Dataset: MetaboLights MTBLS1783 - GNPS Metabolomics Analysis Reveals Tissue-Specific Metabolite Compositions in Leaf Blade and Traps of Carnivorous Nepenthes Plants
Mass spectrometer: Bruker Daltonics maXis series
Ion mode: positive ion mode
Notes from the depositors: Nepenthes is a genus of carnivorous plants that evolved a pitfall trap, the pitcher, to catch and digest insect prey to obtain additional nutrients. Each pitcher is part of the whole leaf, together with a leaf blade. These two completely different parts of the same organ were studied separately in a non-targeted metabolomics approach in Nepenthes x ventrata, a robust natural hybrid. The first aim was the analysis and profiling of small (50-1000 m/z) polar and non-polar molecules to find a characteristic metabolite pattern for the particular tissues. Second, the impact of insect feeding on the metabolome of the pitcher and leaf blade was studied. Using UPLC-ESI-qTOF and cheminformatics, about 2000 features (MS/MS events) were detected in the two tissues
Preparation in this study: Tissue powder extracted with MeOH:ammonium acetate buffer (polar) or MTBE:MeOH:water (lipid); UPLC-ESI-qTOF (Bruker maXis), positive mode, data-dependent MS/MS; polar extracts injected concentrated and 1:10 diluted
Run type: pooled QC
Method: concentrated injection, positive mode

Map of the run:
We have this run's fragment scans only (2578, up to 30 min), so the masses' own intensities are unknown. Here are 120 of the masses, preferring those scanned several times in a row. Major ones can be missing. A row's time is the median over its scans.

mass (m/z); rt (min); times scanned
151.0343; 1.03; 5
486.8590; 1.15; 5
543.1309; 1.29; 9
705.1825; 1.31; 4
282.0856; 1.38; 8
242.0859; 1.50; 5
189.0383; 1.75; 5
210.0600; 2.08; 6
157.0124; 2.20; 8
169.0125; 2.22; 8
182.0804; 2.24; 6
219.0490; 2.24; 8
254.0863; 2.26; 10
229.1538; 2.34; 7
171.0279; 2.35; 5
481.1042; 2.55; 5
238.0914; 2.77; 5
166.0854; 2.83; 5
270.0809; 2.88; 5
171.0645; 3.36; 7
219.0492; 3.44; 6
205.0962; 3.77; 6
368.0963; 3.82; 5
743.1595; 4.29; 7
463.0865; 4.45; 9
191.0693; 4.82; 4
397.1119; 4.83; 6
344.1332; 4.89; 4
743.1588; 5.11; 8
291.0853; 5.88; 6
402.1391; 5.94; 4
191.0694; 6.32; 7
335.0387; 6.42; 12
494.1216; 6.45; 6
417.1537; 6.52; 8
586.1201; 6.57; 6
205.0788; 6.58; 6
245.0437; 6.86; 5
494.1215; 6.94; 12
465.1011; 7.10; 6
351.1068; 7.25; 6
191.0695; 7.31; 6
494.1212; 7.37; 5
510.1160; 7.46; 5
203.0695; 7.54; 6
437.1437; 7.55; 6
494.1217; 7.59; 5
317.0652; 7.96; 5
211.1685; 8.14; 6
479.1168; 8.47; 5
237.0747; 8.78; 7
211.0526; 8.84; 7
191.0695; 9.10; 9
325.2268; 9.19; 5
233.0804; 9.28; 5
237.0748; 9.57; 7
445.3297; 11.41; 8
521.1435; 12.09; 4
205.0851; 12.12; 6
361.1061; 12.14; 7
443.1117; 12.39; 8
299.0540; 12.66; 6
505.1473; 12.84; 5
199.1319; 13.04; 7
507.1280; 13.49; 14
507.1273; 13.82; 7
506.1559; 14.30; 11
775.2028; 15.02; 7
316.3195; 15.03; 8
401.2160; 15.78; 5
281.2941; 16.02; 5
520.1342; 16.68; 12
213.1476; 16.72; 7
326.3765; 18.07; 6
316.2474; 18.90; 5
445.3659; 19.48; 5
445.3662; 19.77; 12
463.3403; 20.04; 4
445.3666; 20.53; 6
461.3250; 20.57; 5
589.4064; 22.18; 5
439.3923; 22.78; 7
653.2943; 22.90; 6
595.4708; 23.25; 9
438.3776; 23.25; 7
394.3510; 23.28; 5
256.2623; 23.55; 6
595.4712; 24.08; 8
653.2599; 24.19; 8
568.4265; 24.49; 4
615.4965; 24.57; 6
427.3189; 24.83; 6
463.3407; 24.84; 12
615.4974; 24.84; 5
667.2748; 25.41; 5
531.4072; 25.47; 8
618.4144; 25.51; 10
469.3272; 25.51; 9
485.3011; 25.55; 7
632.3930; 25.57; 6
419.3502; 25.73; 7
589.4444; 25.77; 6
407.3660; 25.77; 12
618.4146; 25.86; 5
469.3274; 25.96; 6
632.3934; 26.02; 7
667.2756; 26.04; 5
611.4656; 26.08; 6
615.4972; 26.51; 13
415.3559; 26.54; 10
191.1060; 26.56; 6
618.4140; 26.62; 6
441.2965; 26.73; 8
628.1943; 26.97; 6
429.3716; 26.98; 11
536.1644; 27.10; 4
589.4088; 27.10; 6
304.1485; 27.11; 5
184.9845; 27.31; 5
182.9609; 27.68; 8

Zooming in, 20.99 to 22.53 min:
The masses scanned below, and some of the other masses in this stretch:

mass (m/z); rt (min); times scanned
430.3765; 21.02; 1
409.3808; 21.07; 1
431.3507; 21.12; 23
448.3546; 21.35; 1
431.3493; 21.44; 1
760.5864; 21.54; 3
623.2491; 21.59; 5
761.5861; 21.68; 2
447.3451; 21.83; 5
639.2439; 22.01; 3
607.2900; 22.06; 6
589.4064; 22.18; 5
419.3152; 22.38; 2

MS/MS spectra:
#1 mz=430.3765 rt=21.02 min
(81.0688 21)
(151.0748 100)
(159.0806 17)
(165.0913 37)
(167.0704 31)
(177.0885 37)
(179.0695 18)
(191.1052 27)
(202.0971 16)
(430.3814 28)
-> Fragments with one fitting formula: 167.0704 C9H11O3+. No confident formula. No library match.

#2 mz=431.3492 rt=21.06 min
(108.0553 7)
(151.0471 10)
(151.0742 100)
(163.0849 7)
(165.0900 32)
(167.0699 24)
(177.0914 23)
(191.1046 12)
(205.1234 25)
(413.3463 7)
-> Best ion formula, uncertain: C28H47O3+. A better scan would help confirm this.
Peak formulas, by exact mass:
  m/z 151.0742 C9H11O2+
  m/z 165.0900 C10H13O2+
  m/z 167.0699 C9H11O3+
  m/z 177.0914 C11H13O2+

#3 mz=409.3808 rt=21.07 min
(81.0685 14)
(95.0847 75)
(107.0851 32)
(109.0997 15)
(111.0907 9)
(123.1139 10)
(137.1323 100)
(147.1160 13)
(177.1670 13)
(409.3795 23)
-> Composition C30H49+; not identified further.
Peak formulas, by exact mass:
  m/z 95.0847 C7H11+
  m/z 107.0851 C8H11+
  m/z 137.1323 C10H17+
  m/z 147.1160 C11H15+
  m/z 409.3795 C30H49+ precursor

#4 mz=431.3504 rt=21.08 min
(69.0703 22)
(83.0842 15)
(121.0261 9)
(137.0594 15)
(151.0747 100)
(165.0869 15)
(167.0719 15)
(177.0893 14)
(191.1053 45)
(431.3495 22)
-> Best ion formula, uncertain: C28H47O3+.
Peak formulas, by exact mass:
  m/z 69.0703 C5H9+
  m/z 137.0594 C8H9O2+
  m/z 151.0747 C9H11O2+
  m/z 191.1053 C12H15O2+
  m/z 431.3495 C28H47O3+ precursor

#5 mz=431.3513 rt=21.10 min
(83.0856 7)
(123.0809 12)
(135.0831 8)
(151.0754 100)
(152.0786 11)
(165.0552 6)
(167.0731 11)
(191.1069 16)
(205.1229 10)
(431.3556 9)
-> Best ion formula, uncertain: C28H47O3+. A better scan would help confirm this.
Peak formulas, by exact mass:
  m/z 83.0856 C6H11+
  m/z 123.0809 C8H11O+
  m/z 151.0754 C9H11O2+
  m/z 165.0552 C9H9O3+
  m/z 191.1069 C12H15O2+
  m/z 205.1229 C13H17O2+
  m/z 431.3556 C28H47O3+ precursor

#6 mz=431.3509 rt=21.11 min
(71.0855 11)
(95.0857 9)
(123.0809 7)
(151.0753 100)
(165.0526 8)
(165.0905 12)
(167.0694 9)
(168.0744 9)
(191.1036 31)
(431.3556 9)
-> Best ion formula, uncertain: C28H47O3+.
Peak formulas, by exact mass:
  m/z 71.0855 C5H11+
  m/z 95.0857 C7H11+
  m/z 123.0809 C8H11O+
  m/z 151.0753 C9H11O2+
  m/z 165.0905 C10H13O2+
  m/z 167.0694 C9H11O3+
  m/z 431.3556 C28H47O3+ precursor

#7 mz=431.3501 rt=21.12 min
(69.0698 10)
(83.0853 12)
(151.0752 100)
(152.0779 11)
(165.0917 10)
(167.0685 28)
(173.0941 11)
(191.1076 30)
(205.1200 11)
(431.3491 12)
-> Best ion formula, uncertain: C28H47O3+.
Peak formulas, by exact mass:
  m/z 69.0698 C5H9+
  m/z 83.0853 C6H11+
  m/z 151.0752 C9H11O2+
  m/z 431.3491 C28H47O3+ precursor

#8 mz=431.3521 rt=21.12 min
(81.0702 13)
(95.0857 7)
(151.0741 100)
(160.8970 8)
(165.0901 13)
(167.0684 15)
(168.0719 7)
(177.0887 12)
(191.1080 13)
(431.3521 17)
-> Best ion formula, uncertain: C28H47O3+. A better scan would help confirm this.
Peak formulas, by exact mass:
  m/z 81.0702 C6H9+
  m/z 95.0857 C7H11+
  m/z 151.0741 C9H11O2+
  m/z 165.0901 C10H13O2+
  m/z 431.3521 C28H47O3+ precursor

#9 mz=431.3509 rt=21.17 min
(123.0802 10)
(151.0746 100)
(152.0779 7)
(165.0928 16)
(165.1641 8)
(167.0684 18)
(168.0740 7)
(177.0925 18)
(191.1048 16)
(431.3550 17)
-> Best ion formula, uncertain: C28H47O3+.
Peak formulas, by exact mass:
  m/z 123.0802 C8H11O+
  m/z 151.0746 C9H11O2+
  m/z 165.1641 C12H21+
  m/z 431.3550 C28H47O3+ precursor

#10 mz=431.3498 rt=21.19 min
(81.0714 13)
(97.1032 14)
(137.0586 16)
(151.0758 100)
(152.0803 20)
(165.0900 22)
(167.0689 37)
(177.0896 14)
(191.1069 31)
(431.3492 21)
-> Best ion formula, uncertain: C28H47O3+.
Peak formulas, by exact mass:
  m/z 137.0586 C8H9O2+
  m/z 151.0758 C9H11O2+
  m/z 165.0900 C10H13O2+
  m/z 191.1069 C12H15O2+
  m/z 431.3492 C28H47O3+ precursor

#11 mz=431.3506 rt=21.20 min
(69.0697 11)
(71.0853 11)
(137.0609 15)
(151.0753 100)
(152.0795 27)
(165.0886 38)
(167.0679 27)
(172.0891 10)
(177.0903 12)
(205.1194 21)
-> Best ion formula, uncertain: C28H47O3+.
Peak formulas, by exact mass:
  m/z 69.0697 C5H9+
  m/z 71.0853 C5H11+
  m/z 151.0753 C9H11O2+
  m/z 177.0903 C11H13O2+

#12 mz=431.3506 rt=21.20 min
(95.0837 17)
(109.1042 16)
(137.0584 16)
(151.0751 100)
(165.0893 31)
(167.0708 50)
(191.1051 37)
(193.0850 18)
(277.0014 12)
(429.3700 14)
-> Best ion formula, uncertain: C28H47O3+.
Peak formulas, by exact mass:
  m/z 137.0584 C8H9O2+
  m/z 151.0751 C9H11O2+
  m/z 167.0708 C9H11O3+
  m/z 193.0850 C11H13O3+

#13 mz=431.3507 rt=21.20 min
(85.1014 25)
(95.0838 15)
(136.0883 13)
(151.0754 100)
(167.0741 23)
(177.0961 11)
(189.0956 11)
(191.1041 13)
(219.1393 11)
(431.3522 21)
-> Best ion formula, uncertain: C28H47O3+.
Peak formulas, by exact mass:
  m/z 85.1014 C6H13+
  m/z 136.0883 C9H12O+•
  m/z 151.0754 C9H11O2+
  m/z 431.3522 C28H47O3+ precursor

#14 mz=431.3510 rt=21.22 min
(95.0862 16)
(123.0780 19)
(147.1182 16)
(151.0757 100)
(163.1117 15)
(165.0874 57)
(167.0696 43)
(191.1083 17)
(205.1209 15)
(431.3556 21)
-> Best ion formula, uncertain: C28H47O3+.
Peak formulas, by exact mass:
  m/z 95.0862 C7H11+
  m/z 151.0757 C9H11O2+
  m/z 163.1117 C11H15O+
  m/z 167.0696 C9H11O3+
  m/z 205.1209 C13H17O2+
  m/z 431.3556 C28H47O3+ precursor

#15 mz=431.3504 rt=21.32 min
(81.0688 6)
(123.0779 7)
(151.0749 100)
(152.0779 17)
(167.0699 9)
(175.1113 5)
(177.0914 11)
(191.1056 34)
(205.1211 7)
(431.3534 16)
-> Best ion formula, uncertain: C28H47O3+.
Chance of each structure for C28H46O3 [M+H]+:
  Cc1c(O)cc2c(c1C)OC(C)(CCCC(C)CCCC(C)CCCC(C)C=O)CC2 (in silico), p=0.13
  Cc1c(O)cc2c(c1C)OC(C)(CCCC(C)CCCC(C)CCC1OC1(C)C)CC2 (in silico), p=0.04
  none of these, p=0.83
Peak formulas, by exact mass:
  m/z 81.0688 C6H9+
  m/z 151.0749 C9H11O2+
  m/z 167.0699 C9H11O3+
  m/z 175.1113 C12H15O+
  m/z 177.0914 C11H13O2+
  m/z 191.1056 C12H15O2+
  m/z 205.1211 C13H17O2+
  m/z 431.3534 C28H47O3+ precursor

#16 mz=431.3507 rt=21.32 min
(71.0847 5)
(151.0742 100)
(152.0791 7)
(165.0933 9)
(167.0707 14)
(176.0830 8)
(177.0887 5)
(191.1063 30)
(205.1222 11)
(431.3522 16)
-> Best ion formula, uncertain: C28H47O3+.
Chance of each structure for C28H46O3 [M+H]+:
  Cc1c(O)cc2c(c1C)OC(C)(CCCC(C)CCCC(C)CCCC(C)C=O)CC2 (in silico), p=0.13
  Cc1c(O)cc2c(c1C)OC(C)(CCCC(C)CCCC(C)CCC1OC1(C)C)CC2 (in silico), p=0.04
  none of these, p=0.83
Peak formulas, by exact mass:
  m/z 71.0847 C5H11+
  m/z 151.0742 C9H11O2+
  m/z 167.0707 C9H11O3+
  m/z 191.1063 C12H15O2+
  m/z 205.1222 C13H17O2+
  m/z 431.3522 C28H47O3+ precursor

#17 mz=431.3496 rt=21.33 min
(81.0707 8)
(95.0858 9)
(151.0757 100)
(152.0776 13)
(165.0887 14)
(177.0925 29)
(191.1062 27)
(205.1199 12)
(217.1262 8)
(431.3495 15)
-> Composition C28H47O3+; not identified further. Class: Prenol lipids.
Peak formulas, by exact mass:
  m/z 95.0858 C7H11+
  m/z 151.0757 C9H11O2+
  m/z 191.1062 C12H15O2+
  m/z 431.3495 C28H47O3+ precursor

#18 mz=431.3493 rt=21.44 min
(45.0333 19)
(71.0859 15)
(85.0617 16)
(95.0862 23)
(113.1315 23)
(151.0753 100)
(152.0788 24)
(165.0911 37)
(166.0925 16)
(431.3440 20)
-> Best ion formula, uncertain: C28H47O3+. A better scan would help confirm this.
Peak formulas, by exact mass:
  m/z 45.0333 C2H5O+
  m/z 71.0859 C5H11+
  m/z 95.0862 C7H11+
  m/z 113.1315 C8H17+
  m/z 151.0753 C9H11O2+
  m/z 165.0911 C10H13O2+

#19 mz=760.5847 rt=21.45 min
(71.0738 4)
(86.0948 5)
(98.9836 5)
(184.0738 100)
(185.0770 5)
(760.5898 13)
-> Fragments are those of a phosphatidylcholine. Mass fits PC 34:1, C42H82NO8P, as [M+H]+.
Peak formulas, by exact mass:
  m/z 98.9836 H4O4P+
  m/z 184.0738 C5H15NO4P+
  m/z 760.5898 C42H83NO8P+ precursor

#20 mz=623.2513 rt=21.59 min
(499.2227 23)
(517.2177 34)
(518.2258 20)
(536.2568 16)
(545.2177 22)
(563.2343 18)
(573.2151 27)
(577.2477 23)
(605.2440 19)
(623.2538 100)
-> Best formula C31H36FN6O5P as [M+H]+; not identified further.
Peak formulas, by exact mass:
  m/z 573.2151 C30H31FN6O3P+
  m/z 577.2477 C30H35FN6O3P+
  m/z 605.2440 C31H35FN6O4P+
  m/z 623.2538 C31H37FN6O5P+ precursor

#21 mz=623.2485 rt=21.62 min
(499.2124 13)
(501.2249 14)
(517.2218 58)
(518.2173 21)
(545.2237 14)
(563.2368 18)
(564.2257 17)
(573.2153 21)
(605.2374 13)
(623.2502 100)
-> Best ion formula, uncertain: C35H35N4O7+.
Peak formulas, by exact mass:
  m/z 499.2124 C32H27N4O2+
  m/z 518.2173 C30H32NO7+
  m/z 564.2257 C34H32N2O6+•
  m/z 605.2374 C35H33N4O6+
  m/z 623.2502 C35H35N4O7+ precursor

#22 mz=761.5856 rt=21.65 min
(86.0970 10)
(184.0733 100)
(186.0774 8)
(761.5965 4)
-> Probably PC 34:1, C42H82NO8P, as [M+H]+. What was isolated is the M+1 isotope of that ion.

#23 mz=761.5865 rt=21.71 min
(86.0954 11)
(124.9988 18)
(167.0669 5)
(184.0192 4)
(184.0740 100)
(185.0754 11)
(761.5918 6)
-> Composition C42H83NO8P+; not identified further. What was isolated is the M+1 isotope of that ion.

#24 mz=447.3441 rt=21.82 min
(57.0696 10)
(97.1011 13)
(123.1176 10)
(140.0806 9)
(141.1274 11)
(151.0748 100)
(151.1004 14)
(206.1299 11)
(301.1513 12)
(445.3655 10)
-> Likely formula C28H46O4 ([M+H]+, ion C28H47O4+). A better scan would help confirm this.
Chance of each structure for C28H46O4 [M+H]+:
  13'-Carboxy-gamma-tocopherol, Cc1c(O)cc2c(c1C)OC(C)(CCCC(C)CCCC(C)CCCC(C)C(=O)O)CC2, p=0.11
  none of these, p=0.89
Peak formulas, by exact mass:
  m/z 57.0696 C4H9+
  m/z 97.1011 C7H13+
  m/z 123.1176 C9H15+
  m/z 141.1274 C9H17O+
  m/z 151.0748 C9H11O2+
  m/z 206.1299 C13H18O2+•

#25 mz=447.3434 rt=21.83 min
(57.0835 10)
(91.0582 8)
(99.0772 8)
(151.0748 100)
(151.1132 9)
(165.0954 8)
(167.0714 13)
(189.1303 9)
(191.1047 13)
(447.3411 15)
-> Likely formula C28H46O4 ([M+H]+, ion C28H47O4+). A better scan would help confirm this.
Chance of each structure for C28H46O4 [M+H]+:
  13'-Carboxy-gamma-tocopherol, Cc1c(O)cc2c(c1C)OC(C)(CCCC(C)CCCC(C)CCCC(C)C(=O)O)CC2, p=0.25
  COc1cc(C)c2c(c1)CCC(C)(CCCC(C)CCCC(C)CCCC(C)C(=O)O)O2, p=0.04
  none of these, p=0.71
Peak formulas, by exact mass:
  m/z 151.0748 C9H11O2+
  m/z 447.3411 C28H47O4+ precursor

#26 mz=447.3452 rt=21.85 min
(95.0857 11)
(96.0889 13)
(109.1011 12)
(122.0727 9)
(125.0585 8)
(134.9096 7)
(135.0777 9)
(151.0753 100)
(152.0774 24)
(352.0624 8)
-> Likely formula C28H46O4 ([M+H]+, ion C28H47O4+). Class: Prenol lipids.
Chance of each structure for C28H46O4 [M+H]+:
  13'-Carboxy-gamma-tocopherol, Cc1c(O)cc2c(c1C)OC(C)(CCCC(C)CCCC(C)CCCC(C)C(=O)O)CC2, p=0.31
  COc1cc(C)c2c(c1)CCC(C)(CCCC(C)CCCC(C)CCCC(C)C(=O)O)O2, p=0.05
  none of these, p=0.64
Peak formulas, by exact mass:
  m/z 95.0857 C7H11+
  m/z 109.1011 C8H13+
  m/z 125.0585 C7H9O2+
  m/z 151.0753 C9H11O2+

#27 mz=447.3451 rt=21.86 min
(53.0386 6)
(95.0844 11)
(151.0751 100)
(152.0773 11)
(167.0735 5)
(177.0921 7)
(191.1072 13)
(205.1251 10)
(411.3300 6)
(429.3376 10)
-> Likely formula C28H46O4 ([M+H]+, ion C28H47O4+). Class: Prenol lipids.
Chance of each structure for C28H46O4 [M+H]+:
  13'-Carboxy-gamma-tocopherol, Cc1c(O)cc2c(c1C)OC(C)(CCCC(C)CCCC(C)CCCC(C)C(=O)O)CC2, p=0.19
  COc1cc(C)c2c(c1)CCC(C)(CCCC(C)CCCC(C)CCCC(C)C(=O)O)O2, p=0.06
  none of these, p=0.75
Peak formulas, by exact mass:
  m/z 53.0386 C4H5+
  m/z 95.0844 C7H11+
  m/z 151.0751 C9H11O2+
  m/z 191.1072 C12H15O2+

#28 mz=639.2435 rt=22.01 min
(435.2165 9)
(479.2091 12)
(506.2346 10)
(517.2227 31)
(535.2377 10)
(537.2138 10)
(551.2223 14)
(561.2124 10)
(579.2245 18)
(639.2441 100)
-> Best ion formula, uncertain: C35H35N4O8+. A better scan would help confirm this.
Peak formulas, by exact mass:
  m/z 479.2091 C34H27N2O+
  m/z 561.2124 C33H29N4O5+
  m/z 639.2441 C35H35N4O8+ precursor

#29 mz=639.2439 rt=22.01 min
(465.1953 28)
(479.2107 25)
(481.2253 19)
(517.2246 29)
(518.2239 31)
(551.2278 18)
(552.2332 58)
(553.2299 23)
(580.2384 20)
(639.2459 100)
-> Best ion formula, uncertain: C35H35N4O8+. A better scan would help confirm this.

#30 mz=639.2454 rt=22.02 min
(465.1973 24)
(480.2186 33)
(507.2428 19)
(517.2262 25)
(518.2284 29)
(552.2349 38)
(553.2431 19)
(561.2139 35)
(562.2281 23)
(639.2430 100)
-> Best ion formula, uncertain: C35H35N4O8+. A better scan would help confirm this.

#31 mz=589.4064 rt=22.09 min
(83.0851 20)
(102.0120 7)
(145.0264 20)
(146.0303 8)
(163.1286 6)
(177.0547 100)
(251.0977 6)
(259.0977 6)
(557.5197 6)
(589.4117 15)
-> Best ion formula, uncertain: C35H57O7+. A better scan would help confirm this.
Chance of each structure for C35H56O7 [M+H]+:
  COc1cc(C=CC(=O)OCC2COC(=O)CCCCCCCCCCCCCCCCCCCCCO2)ccc1O, p=0.30
  none of these, p=0.70
Peak formulas, by exact mass:
  m/z 83.0851 C6H11+
  m/z 177.0547 C10H9O3+
  m/z 589.4117 C35H57O7+ precursor

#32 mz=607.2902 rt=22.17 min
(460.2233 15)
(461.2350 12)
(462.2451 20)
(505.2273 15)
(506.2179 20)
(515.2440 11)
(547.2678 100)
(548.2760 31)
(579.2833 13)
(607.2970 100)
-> Precursor loses C6H10O4 to 461.2350. No confident formula. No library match.

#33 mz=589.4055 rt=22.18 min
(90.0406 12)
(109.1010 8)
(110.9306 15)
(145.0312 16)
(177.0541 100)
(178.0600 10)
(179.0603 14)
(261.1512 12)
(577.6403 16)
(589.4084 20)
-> Fragments with one fitting formula: 109.1010 C8H13+. No confident formula. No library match.

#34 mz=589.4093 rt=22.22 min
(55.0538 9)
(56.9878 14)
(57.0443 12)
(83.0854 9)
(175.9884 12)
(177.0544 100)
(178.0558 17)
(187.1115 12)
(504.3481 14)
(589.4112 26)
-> Best ion formula, uncertain: C35H57O7+. A better scan would help confirm this.
Chance of each structure for C35H56O7 [M+H]+:
  COc1cc(C=CC(=O)OCC2COC(=O)CCCCCCCCCCCCCCCCCCCCCO2)ccc1O, p=0.29
  none of these, p=0.71
Peak formulas, by exact mass:
  m/z 55.0538 C4H7+
  m/z 83.0854 C6H11+
  m/z 177.0544 C10H9O3+
  m/z 187.1115 C13H15O+
  m/z 589.4112 C35H57O7+ precursor

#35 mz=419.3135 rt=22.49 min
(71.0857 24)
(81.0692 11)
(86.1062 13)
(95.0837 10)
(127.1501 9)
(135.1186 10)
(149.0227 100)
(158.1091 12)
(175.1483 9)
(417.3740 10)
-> Likely formula C26H42O4 ([M+H]+, ion C26H43O4+). Class: Benzene and substituted derivatives.
Chance of each structure for C26H42O4 [M+H]+:
  Diisononyl phthalate, CC(C)CCCCCCOC(=O)c1ccccc1C(=O)OCCCCCCC(C)C, p=0.26
  bis(4,5,5-trimethylhexyl) benzene-1,2-dicarboxylate, CC(CCCOC(=O)c1ccccc1C(=O)OCCCC(C)C(C)(C)C)C(C)(C)C, p=0.06
  Octyl decyl phthalate, CCCCCCCCCCOC(=O)c1ccccc1C(=O)OCCCCCCCC, p=0.04
  none of these, p=0.64
Peak formulas, by exact mass:
  m/z 71.0857 C5H11+
  m/z 81.0692 C6H9+
  m/z 149.0227 C8H5O3+
  m/z 158.1091 C12H14+•
  m/z 175.1483 C13H19+

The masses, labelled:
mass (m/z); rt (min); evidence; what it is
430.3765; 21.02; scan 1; unlabelled
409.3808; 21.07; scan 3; C30H49+
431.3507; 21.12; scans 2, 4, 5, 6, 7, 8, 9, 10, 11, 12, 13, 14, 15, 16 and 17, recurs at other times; tentatively C28H47O3+ (perhaps background, or a peak's tail)
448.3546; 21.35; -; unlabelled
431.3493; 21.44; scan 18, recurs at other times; tentatively C28H47O3+ (perhaps background, or a peak's tail)
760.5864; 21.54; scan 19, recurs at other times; PC 34:1, C42H82NO8P [M+H]+ (perhaps background, or a peak's tail)
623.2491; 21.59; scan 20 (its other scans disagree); probably C31H36FN6O5P [M+H]+
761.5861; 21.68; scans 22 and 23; perhaps an isotope peak of C42H83NO8P+
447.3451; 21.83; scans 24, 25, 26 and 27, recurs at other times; probably C28H46O4 [M+H]+ (perhaps background, or a peak's tail)
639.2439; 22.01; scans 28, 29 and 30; tentatively C35H35N4O8+
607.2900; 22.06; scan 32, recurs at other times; unlabelled (perhaps background, or a peak's tail)
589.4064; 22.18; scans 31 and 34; tentatively C35H57O7+
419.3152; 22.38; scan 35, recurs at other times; probably C26H42O4 [M+H]+ (perhaps background, or a peak's tail)